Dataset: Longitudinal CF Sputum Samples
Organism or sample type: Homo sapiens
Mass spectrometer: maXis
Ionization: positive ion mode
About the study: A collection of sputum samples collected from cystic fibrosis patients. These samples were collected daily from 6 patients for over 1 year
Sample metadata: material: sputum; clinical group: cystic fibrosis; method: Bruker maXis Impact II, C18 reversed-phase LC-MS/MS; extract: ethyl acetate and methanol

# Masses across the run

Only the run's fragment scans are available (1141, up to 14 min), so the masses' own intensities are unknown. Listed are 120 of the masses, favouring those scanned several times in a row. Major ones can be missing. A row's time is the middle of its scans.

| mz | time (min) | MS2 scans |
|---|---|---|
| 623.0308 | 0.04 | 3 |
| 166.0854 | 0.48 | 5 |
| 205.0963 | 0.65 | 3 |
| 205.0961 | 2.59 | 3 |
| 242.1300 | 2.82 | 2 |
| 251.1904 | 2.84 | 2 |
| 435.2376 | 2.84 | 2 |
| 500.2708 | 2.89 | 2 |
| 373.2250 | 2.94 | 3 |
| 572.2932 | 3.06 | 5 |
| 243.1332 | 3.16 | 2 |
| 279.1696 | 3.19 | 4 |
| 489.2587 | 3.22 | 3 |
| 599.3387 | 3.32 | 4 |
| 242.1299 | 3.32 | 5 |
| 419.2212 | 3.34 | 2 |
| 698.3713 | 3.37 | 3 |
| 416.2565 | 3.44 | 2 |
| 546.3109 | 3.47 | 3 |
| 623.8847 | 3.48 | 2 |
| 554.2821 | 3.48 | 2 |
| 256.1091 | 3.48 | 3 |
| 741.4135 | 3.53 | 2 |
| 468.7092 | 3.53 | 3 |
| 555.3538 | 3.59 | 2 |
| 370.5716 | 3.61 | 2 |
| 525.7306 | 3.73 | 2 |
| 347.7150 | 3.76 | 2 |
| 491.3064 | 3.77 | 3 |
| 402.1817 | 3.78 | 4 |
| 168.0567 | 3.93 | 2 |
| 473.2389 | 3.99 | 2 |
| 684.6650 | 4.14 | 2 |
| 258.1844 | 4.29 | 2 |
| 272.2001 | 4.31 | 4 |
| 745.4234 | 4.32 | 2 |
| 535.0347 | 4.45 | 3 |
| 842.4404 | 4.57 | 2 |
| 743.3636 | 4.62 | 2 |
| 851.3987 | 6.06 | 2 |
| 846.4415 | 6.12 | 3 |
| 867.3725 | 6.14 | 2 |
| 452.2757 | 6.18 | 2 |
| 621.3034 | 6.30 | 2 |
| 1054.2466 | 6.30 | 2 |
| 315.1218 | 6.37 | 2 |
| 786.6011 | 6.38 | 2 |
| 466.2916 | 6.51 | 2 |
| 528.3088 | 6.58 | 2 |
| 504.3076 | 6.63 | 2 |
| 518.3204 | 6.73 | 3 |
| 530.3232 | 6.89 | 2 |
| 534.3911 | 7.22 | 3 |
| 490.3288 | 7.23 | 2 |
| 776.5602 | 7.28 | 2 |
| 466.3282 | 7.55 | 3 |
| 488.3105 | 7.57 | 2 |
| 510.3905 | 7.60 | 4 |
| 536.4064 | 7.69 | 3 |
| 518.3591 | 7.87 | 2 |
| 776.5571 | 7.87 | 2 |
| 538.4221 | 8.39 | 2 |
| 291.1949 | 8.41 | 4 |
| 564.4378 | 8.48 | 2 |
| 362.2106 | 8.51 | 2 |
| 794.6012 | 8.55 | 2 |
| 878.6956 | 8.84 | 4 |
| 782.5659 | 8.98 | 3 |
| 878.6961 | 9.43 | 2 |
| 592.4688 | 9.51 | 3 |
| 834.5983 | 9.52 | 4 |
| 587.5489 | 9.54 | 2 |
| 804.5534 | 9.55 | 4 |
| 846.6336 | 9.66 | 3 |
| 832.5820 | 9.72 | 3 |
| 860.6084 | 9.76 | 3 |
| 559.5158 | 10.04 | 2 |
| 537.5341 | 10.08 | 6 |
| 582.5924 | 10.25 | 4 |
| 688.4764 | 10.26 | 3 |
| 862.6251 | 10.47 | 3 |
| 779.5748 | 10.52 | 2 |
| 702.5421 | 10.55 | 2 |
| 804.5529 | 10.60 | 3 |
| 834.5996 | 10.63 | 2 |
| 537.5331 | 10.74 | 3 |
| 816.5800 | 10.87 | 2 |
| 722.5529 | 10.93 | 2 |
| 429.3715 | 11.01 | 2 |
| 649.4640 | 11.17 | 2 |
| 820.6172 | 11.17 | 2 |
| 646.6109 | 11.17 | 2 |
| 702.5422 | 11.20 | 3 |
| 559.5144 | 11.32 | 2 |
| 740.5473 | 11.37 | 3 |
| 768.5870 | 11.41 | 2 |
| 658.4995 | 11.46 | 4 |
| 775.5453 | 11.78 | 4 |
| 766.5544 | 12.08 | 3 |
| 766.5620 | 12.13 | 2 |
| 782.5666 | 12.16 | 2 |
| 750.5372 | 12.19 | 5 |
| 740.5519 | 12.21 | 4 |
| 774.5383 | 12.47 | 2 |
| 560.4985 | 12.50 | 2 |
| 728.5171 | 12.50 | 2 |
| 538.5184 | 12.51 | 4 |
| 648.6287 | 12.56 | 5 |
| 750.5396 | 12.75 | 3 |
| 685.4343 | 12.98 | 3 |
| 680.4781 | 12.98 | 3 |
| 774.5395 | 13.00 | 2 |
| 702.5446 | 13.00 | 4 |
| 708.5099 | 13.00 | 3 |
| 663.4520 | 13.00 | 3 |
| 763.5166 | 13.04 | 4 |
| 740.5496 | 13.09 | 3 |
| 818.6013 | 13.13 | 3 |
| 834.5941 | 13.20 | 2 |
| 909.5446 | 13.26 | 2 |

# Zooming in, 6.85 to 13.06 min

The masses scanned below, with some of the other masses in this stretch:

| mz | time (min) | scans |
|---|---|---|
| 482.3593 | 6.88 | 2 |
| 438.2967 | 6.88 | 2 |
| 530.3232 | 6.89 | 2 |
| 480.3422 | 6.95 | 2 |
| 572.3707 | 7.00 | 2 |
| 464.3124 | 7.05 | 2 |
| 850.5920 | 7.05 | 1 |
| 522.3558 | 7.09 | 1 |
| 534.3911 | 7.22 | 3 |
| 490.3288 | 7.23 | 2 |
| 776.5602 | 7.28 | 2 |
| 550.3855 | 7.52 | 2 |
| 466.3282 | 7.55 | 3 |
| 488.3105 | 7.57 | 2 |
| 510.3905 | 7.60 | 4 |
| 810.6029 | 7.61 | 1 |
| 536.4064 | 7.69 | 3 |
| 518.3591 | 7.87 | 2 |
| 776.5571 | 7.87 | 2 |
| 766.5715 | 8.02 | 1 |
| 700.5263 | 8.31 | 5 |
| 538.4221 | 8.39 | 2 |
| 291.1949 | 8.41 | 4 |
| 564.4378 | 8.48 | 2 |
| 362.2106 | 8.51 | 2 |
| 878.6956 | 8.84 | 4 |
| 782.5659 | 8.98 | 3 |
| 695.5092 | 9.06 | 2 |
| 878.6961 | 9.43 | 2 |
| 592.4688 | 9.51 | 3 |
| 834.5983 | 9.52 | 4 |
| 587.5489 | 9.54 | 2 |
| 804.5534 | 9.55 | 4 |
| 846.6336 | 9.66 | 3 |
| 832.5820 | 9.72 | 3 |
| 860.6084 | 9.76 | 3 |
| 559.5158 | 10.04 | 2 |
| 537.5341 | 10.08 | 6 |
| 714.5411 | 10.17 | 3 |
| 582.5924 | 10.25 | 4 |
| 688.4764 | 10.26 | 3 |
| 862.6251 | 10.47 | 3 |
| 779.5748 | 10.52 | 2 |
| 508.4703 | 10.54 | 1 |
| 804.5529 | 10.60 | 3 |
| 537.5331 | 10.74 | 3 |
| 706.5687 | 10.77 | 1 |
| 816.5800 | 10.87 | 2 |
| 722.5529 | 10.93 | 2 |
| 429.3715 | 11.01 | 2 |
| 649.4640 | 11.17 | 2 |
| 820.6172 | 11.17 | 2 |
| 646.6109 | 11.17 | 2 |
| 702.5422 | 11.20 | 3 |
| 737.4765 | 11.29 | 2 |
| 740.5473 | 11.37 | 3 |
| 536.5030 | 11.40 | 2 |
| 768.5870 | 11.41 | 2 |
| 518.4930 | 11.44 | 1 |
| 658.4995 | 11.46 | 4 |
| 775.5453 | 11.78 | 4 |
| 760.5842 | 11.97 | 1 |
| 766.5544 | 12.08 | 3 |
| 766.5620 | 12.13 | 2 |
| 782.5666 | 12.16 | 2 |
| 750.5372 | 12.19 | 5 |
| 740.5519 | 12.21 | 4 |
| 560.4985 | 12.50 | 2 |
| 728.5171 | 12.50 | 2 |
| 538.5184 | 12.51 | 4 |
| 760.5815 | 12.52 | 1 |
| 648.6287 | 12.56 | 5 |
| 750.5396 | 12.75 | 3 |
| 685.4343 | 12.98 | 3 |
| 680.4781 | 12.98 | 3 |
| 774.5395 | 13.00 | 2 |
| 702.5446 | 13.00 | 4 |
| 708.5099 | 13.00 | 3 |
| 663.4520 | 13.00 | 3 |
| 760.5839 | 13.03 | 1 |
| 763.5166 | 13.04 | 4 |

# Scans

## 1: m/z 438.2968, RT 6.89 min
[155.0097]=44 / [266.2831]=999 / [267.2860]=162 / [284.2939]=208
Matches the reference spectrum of LPE O-16:1: C21H44NO6P, ion [M+H]+. The chain is known only by its carbons and double bonds.
Peak assignments: 284.2939: C18H38NO+ (C3H7O5P lost) | 266.2831: C18H36N+ (C3H9O6P lost) | 155.0097: C3H8O5P+

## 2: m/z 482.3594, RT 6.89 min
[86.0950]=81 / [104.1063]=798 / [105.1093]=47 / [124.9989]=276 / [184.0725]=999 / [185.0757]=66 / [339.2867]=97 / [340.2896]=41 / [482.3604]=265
Composition C24H53NO6P+; not identified further. (p = 1.00).
Peak assignments: 482.3604: C24H53NO6P+ precursor | 339.2867: C21H39O3+ | 124.9989: C2H6O4P+ | 104.1063: C5H14NO+ | 86.0950: C5H12N+

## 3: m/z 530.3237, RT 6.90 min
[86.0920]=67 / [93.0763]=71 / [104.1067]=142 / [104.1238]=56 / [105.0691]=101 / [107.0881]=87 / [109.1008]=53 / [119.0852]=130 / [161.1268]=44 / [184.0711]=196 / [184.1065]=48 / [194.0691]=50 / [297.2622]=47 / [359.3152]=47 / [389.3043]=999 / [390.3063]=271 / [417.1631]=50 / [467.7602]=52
Composition C27H49NO7P+; not identified further. (p = 0.97).
Peak assignments: 389.3043: C25H41O3+ (C2H8NO4P lost) | 119.0852: C9H11+ | 109.1008: C8H13+ | 105.0691: C8H9+ | 104.1067: C5H14NO+

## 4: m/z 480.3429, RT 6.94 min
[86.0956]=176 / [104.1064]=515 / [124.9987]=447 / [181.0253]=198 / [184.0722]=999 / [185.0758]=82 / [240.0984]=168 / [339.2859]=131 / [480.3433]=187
Composition C24H51NO6P+; not identified further. (p = 1.00).
Peak assignments: 480.3433: C24H51NO6P+ precursor | 339.2859: C21H39O3+ | 240.0984: C8H19NO5P+ | 181.0253: C5H10O5P+ | 124.9987: C2H6O4P+ | 104.1064: C5H14NO+ | 86.0956: C5H12N+

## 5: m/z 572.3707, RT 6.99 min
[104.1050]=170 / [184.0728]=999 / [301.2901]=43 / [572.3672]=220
LPC 22:4, C30H54NO7P, [M+H]+; lysophosphatidylcholine by its class-specific fragments.

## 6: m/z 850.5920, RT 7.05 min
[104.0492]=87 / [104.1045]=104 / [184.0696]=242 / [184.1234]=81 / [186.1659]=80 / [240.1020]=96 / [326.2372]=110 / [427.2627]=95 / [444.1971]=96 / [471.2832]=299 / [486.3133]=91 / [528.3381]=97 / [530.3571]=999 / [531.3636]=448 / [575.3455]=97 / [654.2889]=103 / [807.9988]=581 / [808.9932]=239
Likely the lipid PC 40:6;O (C48H84NO9P, [M+H]+). (p = 0.74).
Peak assignments: 575.3455: C33H52O6P+ | 530.3571: C28H53NO6P+ | 471.2832: C25H44O6P+ | 104.0492: C7H6N+

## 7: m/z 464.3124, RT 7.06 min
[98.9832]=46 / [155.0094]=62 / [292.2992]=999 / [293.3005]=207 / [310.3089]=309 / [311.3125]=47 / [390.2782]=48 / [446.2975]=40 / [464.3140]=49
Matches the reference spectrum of LPE O-18:2: C23H46NO6P, ion [M+H]+.
Peak assignments: 464.3140: C23H47NO6P+ precursor | 310.3089: C20H40NO+ (C3H7O5P lost) | 292.2992: C20H38N+ (C3H9O6P lost) | 155.0094: C3H8O5P+

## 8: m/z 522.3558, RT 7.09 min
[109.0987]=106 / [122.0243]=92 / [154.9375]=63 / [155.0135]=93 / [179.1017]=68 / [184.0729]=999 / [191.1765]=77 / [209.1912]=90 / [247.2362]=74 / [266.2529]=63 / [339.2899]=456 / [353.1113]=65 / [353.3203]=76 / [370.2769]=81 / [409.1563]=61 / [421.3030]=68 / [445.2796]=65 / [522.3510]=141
Composition C26H53NO7P+; not identified further. A better scan would help confirm this. (p = 0.98).
Peak assignments: 522.3510: C26H53NO7P+ precursor | 339.2899: C24H37N+• | 154.9375: CO7P+

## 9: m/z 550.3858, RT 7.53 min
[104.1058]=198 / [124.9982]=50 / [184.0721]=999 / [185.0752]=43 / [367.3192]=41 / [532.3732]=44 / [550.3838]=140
lysophosphatidylcholine; LPC 20:1; C28H56NO7P; [M+H]+. The chain is known only by its carbons and double bonds.
Peak assignments: 550.3838: C28H57NO7P+ precursor | 532.3732: C28H55NO6P+ (H2O lost) | 367.3192: C23H43O3+ (C5H14NO4P lost) | 124.9982: C2H6O4P+ | 104.1058: C5H14NO+

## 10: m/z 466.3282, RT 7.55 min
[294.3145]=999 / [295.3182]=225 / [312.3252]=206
C23H49NO6P+; most likely C23H48NO6P as [M+H]+. No structure assigned. (p = 0.98). Likely class: Glycerophospholipids.
Chance of each structure for C23H48NO6P [M+H]+: CCCCCCCCC=CCCCCCCCCNCCOP(=O)(O)OCC(O)CO (in silico) (0.09) | none of these (0.91)
Peak assignments: 312.3252: C20H42NO+ (C3H7O5P lost) | 294.3145: C20H40N+ (C3H9O6P lost)

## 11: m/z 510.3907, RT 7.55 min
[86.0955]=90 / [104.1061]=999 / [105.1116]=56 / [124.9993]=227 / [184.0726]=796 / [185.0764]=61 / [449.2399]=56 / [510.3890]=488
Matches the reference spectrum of LPC O-18:0: C26H56NO6P, ion [M+H]+. The spectrum gives chain length, not branching or attachment site.
Peak assignments: 510.3890: C26H57NO6P+ precursor | 124.9993: C2H6O4P+ | 104.1061: C5H14NO+ | 86.0955: C5H12N+

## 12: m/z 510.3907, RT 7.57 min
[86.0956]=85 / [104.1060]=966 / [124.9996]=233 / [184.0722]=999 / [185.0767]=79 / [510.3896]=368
[M+H]+ of LPC O-18:0, C26H56NO6P; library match, given at the level the spectrum supports.
Peak assignments: 510.3896: C26H57NO6P+ precursor | 124.9996: C2H6O4P+ | 104.1060: C5H14NO+ | 86.0956: C5H12N+

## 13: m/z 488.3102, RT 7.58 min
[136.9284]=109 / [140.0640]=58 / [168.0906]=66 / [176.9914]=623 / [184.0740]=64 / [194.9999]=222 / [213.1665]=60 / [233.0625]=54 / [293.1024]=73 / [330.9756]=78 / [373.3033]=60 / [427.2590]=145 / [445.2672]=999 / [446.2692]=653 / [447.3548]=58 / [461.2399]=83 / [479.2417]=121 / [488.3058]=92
Appears at about the same time as scan 10, and together they fit one molecule, C23H48NO6P, as [M+H]+ there and [M+Na]+ here. Likely the lipid LPE O-18:1 (C23H48NO6P, [M+Na]+). (p = 0.74).
Peak assignments: 488.3058: C23H48NNaO6P+ precursor | 445.2672: C21H43NaO6P+ (C2H5N lost) | 176.9914: C3H7NaO5P+

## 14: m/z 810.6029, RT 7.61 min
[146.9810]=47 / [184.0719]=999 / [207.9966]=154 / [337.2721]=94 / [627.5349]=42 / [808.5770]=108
C46H85NO8P+; most likely C46H84NO8P as [M+H]+. No structure assigned. (p = 0.88).
Peak assignments: 337.2721: C21H37O3+

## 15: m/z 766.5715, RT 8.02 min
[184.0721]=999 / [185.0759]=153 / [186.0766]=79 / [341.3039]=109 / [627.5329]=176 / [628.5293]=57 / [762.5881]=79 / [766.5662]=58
Ion formula probably C44H81NO7P+. (p = 0.89). Likely class: Glycerophospholipids.
Peak assignments: 766.5662: C44H81NO7P+ precursor | 627.5329: C41H71O4+ (C3H10NO3P lost) | 341.3039: C21H41O3+

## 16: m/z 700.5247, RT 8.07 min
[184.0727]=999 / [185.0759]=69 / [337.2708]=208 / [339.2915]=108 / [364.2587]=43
Ion formula probably C39H75NO7P+. (p = 0.84).
Peak assignments: 364.2587: C18H39NO4P+ | 339.2915: C24H37N+• | 337.2708: C21H37O3+

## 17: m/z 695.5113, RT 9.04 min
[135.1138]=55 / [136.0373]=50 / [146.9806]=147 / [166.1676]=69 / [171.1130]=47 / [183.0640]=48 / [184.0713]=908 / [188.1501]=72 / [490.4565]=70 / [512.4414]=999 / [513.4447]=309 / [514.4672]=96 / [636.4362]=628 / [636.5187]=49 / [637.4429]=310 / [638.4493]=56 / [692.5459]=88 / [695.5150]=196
A weak lead: SM 34:5;O2, C39H71N2O6P, [M+H]+. (p = 0.58).
Peak assignments: 695.5150: C39H72N2O6P+ precursor | 638.4493: C36H65NO6P+ (C3H7N lost) | 637.4429: C36H64NO6P+• | 636.4362: C36H63NO6P+ (C3H9N lost) | 512.4414: C34H58NO2+ (C5H14NO4P lost)

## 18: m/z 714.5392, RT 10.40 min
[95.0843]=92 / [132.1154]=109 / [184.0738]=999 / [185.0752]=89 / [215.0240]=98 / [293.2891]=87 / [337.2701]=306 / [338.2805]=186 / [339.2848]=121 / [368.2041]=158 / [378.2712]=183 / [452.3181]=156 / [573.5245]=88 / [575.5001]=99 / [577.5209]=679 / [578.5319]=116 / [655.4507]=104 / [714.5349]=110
Ion formula probably C38H78NNaO7P+. (p = 0.50).
Peak assignments: 714.5349: C38H78NNaO7P+ precursor | 575.5001: C37H67O4+ | 339.2848: C19H40NaO3+ | 337.2701: C19H38NaO3+ | 95.0843: C7H11+

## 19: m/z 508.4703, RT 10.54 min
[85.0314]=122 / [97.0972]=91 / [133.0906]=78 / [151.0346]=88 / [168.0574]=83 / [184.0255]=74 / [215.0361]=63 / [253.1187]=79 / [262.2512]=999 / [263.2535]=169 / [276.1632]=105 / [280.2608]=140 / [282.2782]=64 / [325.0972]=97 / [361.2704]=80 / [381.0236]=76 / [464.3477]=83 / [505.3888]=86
Likely the lipid Cer 32:2;O2 (C32H61NO3, [M+H]+). (p = 0.74).
Peak assignments: 282.2782: C18H36NO+ | 280.2608: C18H34NO+ | 262.2512: C18H32N+

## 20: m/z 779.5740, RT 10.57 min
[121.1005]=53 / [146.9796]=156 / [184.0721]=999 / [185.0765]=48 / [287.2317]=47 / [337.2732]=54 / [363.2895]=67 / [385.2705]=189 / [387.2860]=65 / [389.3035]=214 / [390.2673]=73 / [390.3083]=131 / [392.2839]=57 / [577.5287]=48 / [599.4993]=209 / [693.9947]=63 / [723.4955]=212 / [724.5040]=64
Ion formula probably C45H81NO7P+. What was isolated is the M+1 isotope of that ion. (p = 0.66)

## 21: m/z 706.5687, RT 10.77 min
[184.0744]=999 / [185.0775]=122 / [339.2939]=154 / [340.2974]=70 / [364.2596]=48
Ion formula probably C39H81NO7P+. (p = 0.66).
Peak assignments: 364.2596: C18H39NO4P+

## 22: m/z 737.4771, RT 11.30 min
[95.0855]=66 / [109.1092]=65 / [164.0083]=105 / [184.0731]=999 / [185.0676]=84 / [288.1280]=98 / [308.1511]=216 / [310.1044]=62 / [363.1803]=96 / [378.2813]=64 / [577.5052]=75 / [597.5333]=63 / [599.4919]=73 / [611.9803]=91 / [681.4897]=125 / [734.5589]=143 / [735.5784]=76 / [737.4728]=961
By mass alone: 95.0855 C7H11+. Formula: undetermined. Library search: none.

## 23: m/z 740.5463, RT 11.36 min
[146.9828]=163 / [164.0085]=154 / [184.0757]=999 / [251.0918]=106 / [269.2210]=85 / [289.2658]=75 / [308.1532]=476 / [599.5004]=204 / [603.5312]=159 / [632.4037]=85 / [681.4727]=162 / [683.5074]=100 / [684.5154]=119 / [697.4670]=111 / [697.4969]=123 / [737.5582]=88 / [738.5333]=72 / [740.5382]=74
Losses from the precursor: C3H9N to 681.4727. Formula: undetermined. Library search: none.

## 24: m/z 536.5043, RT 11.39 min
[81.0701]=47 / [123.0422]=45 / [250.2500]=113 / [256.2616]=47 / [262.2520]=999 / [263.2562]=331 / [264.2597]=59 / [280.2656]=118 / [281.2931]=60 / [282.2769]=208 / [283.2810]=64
A weak lead: Cer 34:2;O2, C34H65NO3, [M+H]+. A better scan would help confirm this. (p = 0.66).
Peak assignments: 282.2769: C18H36NO+ | 262.2520: C18H32N+ | 256.2616: C16H34NO+ | 81.0701: C6H9+

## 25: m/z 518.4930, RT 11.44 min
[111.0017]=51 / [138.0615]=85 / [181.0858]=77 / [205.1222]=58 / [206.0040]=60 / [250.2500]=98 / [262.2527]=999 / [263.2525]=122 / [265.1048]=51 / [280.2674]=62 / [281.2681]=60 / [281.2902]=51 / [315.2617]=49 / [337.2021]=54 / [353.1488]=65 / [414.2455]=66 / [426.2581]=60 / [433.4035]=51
Elutes with scan 24, and together they fit one molecule, C34H65NO3, as [M+H]+ there and [M+H-H2O]+ here. That would make the ion C34H64NO2+.

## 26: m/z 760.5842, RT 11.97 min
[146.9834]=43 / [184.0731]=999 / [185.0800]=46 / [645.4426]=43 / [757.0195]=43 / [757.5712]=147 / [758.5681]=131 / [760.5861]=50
C42H83NO8P+; most likely C42H82NO8P as [M+H]+. No structure assigned. (p = 0.90).
Peak assignments: 760.5861: C42H83NO8P+ precursor | 645.4426: C35H66O8P+ (C7H17N lost) | 185.0800: C9H13O4+ | 146.9834: C4H4O4P+

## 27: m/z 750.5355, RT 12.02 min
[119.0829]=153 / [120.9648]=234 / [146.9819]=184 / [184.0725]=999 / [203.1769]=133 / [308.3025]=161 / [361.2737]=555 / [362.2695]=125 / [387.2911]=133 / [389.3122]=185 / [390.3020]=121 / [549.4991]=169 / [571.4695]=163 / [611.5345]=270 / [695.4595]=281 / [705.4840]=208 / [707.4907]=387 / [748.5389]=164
Ion formula probably C41H78NNaO7P+. Another ion of the same compound would help confirm this. (p = 0.83).
Peak assignments: 611.5345: C39H72NaO3+ (C2H6NO4P lost) | 571.4695: C37H63O4+ | 387.2911: C28H37N+• | 361.2737: C26H35N+• | 146.9819: C2H5NaO4P+

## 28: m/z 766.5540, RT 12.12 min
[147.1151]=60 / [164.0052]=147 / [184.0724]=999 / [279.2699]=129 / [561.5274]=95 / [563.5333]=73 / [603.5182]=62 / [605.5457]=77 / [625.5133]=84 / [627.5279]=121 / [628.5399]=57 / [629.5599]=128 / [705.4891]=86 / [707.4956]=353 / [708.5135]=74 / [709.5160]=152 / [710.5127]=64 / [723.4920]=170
Ion formula probably C40H81NO10P+. A better scan would help confirm this. (p = 0.70).
Peak assignments: 708.5135: C37H75NO9P+ (C3H6O lost) | 629.5599: C38H78O4P+ (C2H3NO6 lost) | 628.5399: C37H75NO4P+ (C3H6O6 lost) | 625.5133: C34H74O7P+ (C6H7NO3 lost) | 605.5457: C39H73O4+ | 147.1151: C11H15+

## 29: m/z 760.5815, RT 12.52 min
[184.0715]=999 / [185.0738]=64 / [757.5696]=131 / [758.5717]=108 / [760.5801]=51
C42H83NO8P+; most likely C42H82NO8P as [M+H]+. No structure assigned. (p = 0.83) Likely class: Glycerophospholipids. A better scan would help confirm this.

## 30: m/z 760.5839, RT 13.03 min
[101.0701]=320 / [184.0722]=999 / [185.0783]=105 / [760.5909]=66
Likely the lipid PC 34:1 (C42H82NO8P, [M+H]+). A better scan would help confirm this. (p = 0.70)

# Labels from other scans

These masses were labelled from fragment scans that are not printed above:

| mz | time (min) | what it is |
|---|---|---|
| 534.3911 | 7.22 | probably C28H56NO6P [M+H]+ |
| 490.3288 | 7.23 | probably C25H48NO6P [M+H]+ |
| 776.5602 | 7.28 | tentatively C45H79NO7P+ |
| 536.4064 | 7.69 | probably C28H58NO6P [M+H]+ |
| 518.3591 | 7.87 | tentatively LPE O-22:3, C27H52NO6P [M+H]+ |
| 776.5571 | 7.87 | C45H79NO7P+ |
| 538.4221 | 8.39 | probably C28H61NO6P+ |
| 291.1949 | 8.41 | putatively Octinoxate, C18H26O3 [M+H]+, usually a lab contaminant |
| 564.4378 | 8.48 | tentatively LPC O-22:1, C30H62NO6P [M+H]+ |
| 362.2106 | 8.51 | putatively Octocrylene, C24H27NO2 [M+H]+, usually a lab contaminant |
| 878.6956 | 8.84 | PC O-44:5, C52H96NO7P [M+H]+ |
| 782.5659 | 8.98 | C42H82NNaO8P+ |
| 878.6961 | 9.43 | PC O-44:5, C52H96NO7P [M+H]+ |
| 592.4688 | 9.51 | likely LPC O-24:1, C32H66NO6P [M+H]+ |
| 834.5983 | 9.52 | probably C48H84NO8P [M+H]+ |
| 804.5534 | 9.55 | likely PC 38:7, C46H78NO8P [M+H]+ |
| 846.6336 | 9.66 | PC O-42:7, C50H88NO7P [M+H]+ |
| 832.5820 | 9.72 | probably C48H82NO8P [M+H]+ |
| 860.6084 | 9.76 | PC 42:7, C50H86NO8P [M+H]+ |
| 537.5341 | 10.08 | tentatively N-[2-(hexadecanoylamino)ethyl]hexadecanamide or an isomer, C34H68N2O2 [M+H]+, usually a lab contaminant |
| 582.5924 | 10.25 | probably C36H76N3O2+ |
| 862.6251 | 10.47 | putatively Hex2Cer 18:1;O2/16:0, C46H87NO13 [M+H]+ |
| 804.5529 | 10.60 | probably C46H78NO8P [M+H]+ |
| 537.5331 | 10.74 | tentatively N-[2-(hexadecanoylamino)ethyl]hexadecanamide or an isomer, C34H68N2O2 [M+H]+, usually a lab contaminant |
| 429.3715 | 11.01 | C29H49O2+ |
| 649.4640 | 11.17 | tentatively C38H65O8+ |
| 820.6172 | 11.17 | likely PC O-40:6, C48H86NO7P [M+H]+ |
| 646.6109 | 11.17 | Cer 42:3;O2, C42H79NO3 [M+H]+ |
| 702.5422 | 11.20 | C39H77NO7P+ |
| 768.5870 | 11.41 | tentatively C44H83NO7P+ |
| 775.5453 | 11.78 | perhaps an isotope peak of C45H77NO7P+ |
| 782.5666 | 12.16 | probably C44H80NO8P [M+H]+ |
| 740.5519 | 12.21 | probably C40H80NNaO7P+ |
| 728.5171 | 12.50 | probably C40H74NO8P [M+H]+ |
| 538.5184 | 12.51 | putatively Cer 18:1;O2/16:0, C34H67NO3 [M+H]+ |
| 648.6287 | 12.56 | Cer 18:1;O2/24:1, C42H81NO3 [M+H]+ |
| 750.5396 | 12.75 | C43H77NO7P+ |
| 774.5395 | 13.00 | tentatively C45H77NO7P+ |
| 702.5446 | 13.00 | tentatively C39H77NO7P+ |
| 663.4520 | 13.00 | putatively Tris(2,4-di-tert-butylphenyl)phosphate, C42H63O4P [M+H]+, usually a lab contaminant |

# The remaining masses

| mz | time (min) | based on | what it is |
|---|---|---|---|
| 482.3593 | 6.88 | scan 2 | C24H53NO6P+ |
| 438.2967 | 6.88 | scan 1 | putatively LPE O-16:1, C21H44NO6P [M+H]+ |
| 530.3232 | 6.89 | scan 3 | C27H49NO7P+ |
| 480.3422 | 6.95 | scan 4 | C24H51NO6P+ |
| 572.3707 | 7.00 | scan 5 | LPC 22:4, C30H54NO7P [M+H]+ |
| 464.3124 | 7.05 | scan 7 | putatively LPE O-18:2, C23H46NO6P [M+H]+ |
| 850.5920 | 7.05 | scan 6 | likely PC 40:6;O, C48H84NO9P [M+H]+ |
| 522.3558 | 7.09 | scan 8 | probably C26H53NO7P+ |
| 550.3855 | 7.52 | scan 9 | LPC 20:1, C28H56NO7P [M+H]+ |
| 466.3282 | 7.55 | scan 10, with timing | probably [M+H]+ of the molecule that gives 488.3105 (likely LPE O-18:1) |
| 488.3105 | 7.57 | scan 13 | likely LPE O-18:1, C23H48NO6P [M+Na]+ |
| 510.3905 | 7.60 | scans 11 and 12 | putatively LPC O-18:0, C26H56NO6P [M+H]+ |
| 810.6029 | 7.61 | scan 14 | probably C46H84NO8P [M+H]+ |
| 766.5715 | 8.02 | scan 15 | tentatively C44H81NO7P+ |
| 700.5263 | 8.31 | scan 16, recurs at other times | tentatively C39H75NO7P+ (perhaps background, or a peak's tail) |
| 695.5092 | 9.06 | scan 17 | tentatively SM 34:5;O2, C39H71N2O6P [M+H]+ |
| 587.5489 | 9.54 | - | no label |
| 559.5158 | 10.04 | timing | probably [M+Na]+ of the molecule that gives 537.5341 (tentatively N-[2-(hexadecanoylamino)ethyl]hexadecanamide or an isomer), usually a lab contaminant |
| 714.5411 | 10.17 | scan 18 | tentatively C38H78NNaO7P+ |
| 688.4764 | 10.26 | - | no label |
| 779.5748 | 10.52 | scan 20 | perhaps an isotope peak of C45H81NO7P+ |
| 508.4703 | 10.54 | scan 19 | likely Cer 32:2;O2, C32H61NO3 [M+H]+ |
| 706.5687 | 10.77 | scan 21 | tentatively C39H81NO7P+ |
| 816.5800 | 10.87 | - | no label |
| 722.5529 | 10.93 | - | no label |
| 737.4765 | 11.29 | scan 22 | no label |
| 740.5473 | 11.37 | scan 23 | no label |
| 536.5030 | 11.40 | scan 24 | tentatively Cer 34:2;O2, C34H65NO3 [M+H]+ |
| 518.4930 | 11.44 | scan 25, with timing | probably [M+H-H2O]+ of the molecule that gives 536.5030 (tentatively Cer 34:2;O2) |
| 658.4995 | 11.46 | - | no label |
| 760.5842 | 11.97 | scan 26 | probably C42H82NO8P [M+H]+ |
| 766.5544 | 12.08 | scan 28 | tentatively C40H81NO10P+ |
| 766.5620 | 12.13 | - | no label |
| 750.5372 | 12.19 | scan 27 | tentatively C41H78NNaO7P+ |
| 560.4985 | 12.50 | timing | probably [M+Na]+ of the molecule that gives 538.5184 (putatively Cer 18:1;O2/16:0) |
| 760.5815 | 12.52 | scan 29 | probably C42H82NO8P [M+H]+ |
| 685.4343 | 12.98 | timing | probably [M+Na]+ of the molecule that gives 663.4520 (putatively Tris(2,4-di-tert-butylphenyl)phosphate), usually a lab contaminant |
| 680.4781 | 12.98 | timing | probably [M+NH4]+ of the molecule that gives 663.4520 (putatively Tris(2,4-di-tert-butylphenyl)phosphate), usually a lab contaminant |
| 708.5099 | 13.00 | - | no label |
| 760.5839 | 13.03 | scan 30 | likely PC 34:1, C42H82NO8P [M+H]+ |
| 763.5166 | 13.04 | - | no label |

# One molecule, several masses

- At 7.57 min, 2 masses probably come from one molecule, likely LPE O-18:1 (C23H48NO6P): 488.3105 [M+Na]+ and 466.3282 [M+H]+.
- At 10.08 min, 2 masses probably come from one molecule, tentatively N-[2-(hexadecanoylamino)ethyl]hexadecanamide or an isomer (C34H68N2O2), usually a lab contaminant: 537.5341 [M+H]+ and 559.5158 [M+Na]+.
- At 11.40 min, 2 masses probably come from one molecule, tentatively Cer 34:2;O2 (C34H65NO3): 536.5030 [M+H]+ and 518.4930 [M+H-H2O]+.
- At 12.51 min, 2 masses probably come from one molecule, putatively Cer 18:1;O2/16:0 (C34H67NO3): 538.5184 [M+H]+ and 560.4985 [M+Na]+.
- At 13.00 min, 3 masses probably come from one molecule, putatively Tris(2,4-di-tert-butylphenyl)phosphate (C42H63O4P), usually a lab contaminant: 663.4520 [M+H]+, 685.4343 [M+Na]+ and 680.4781 [M+NH4]+.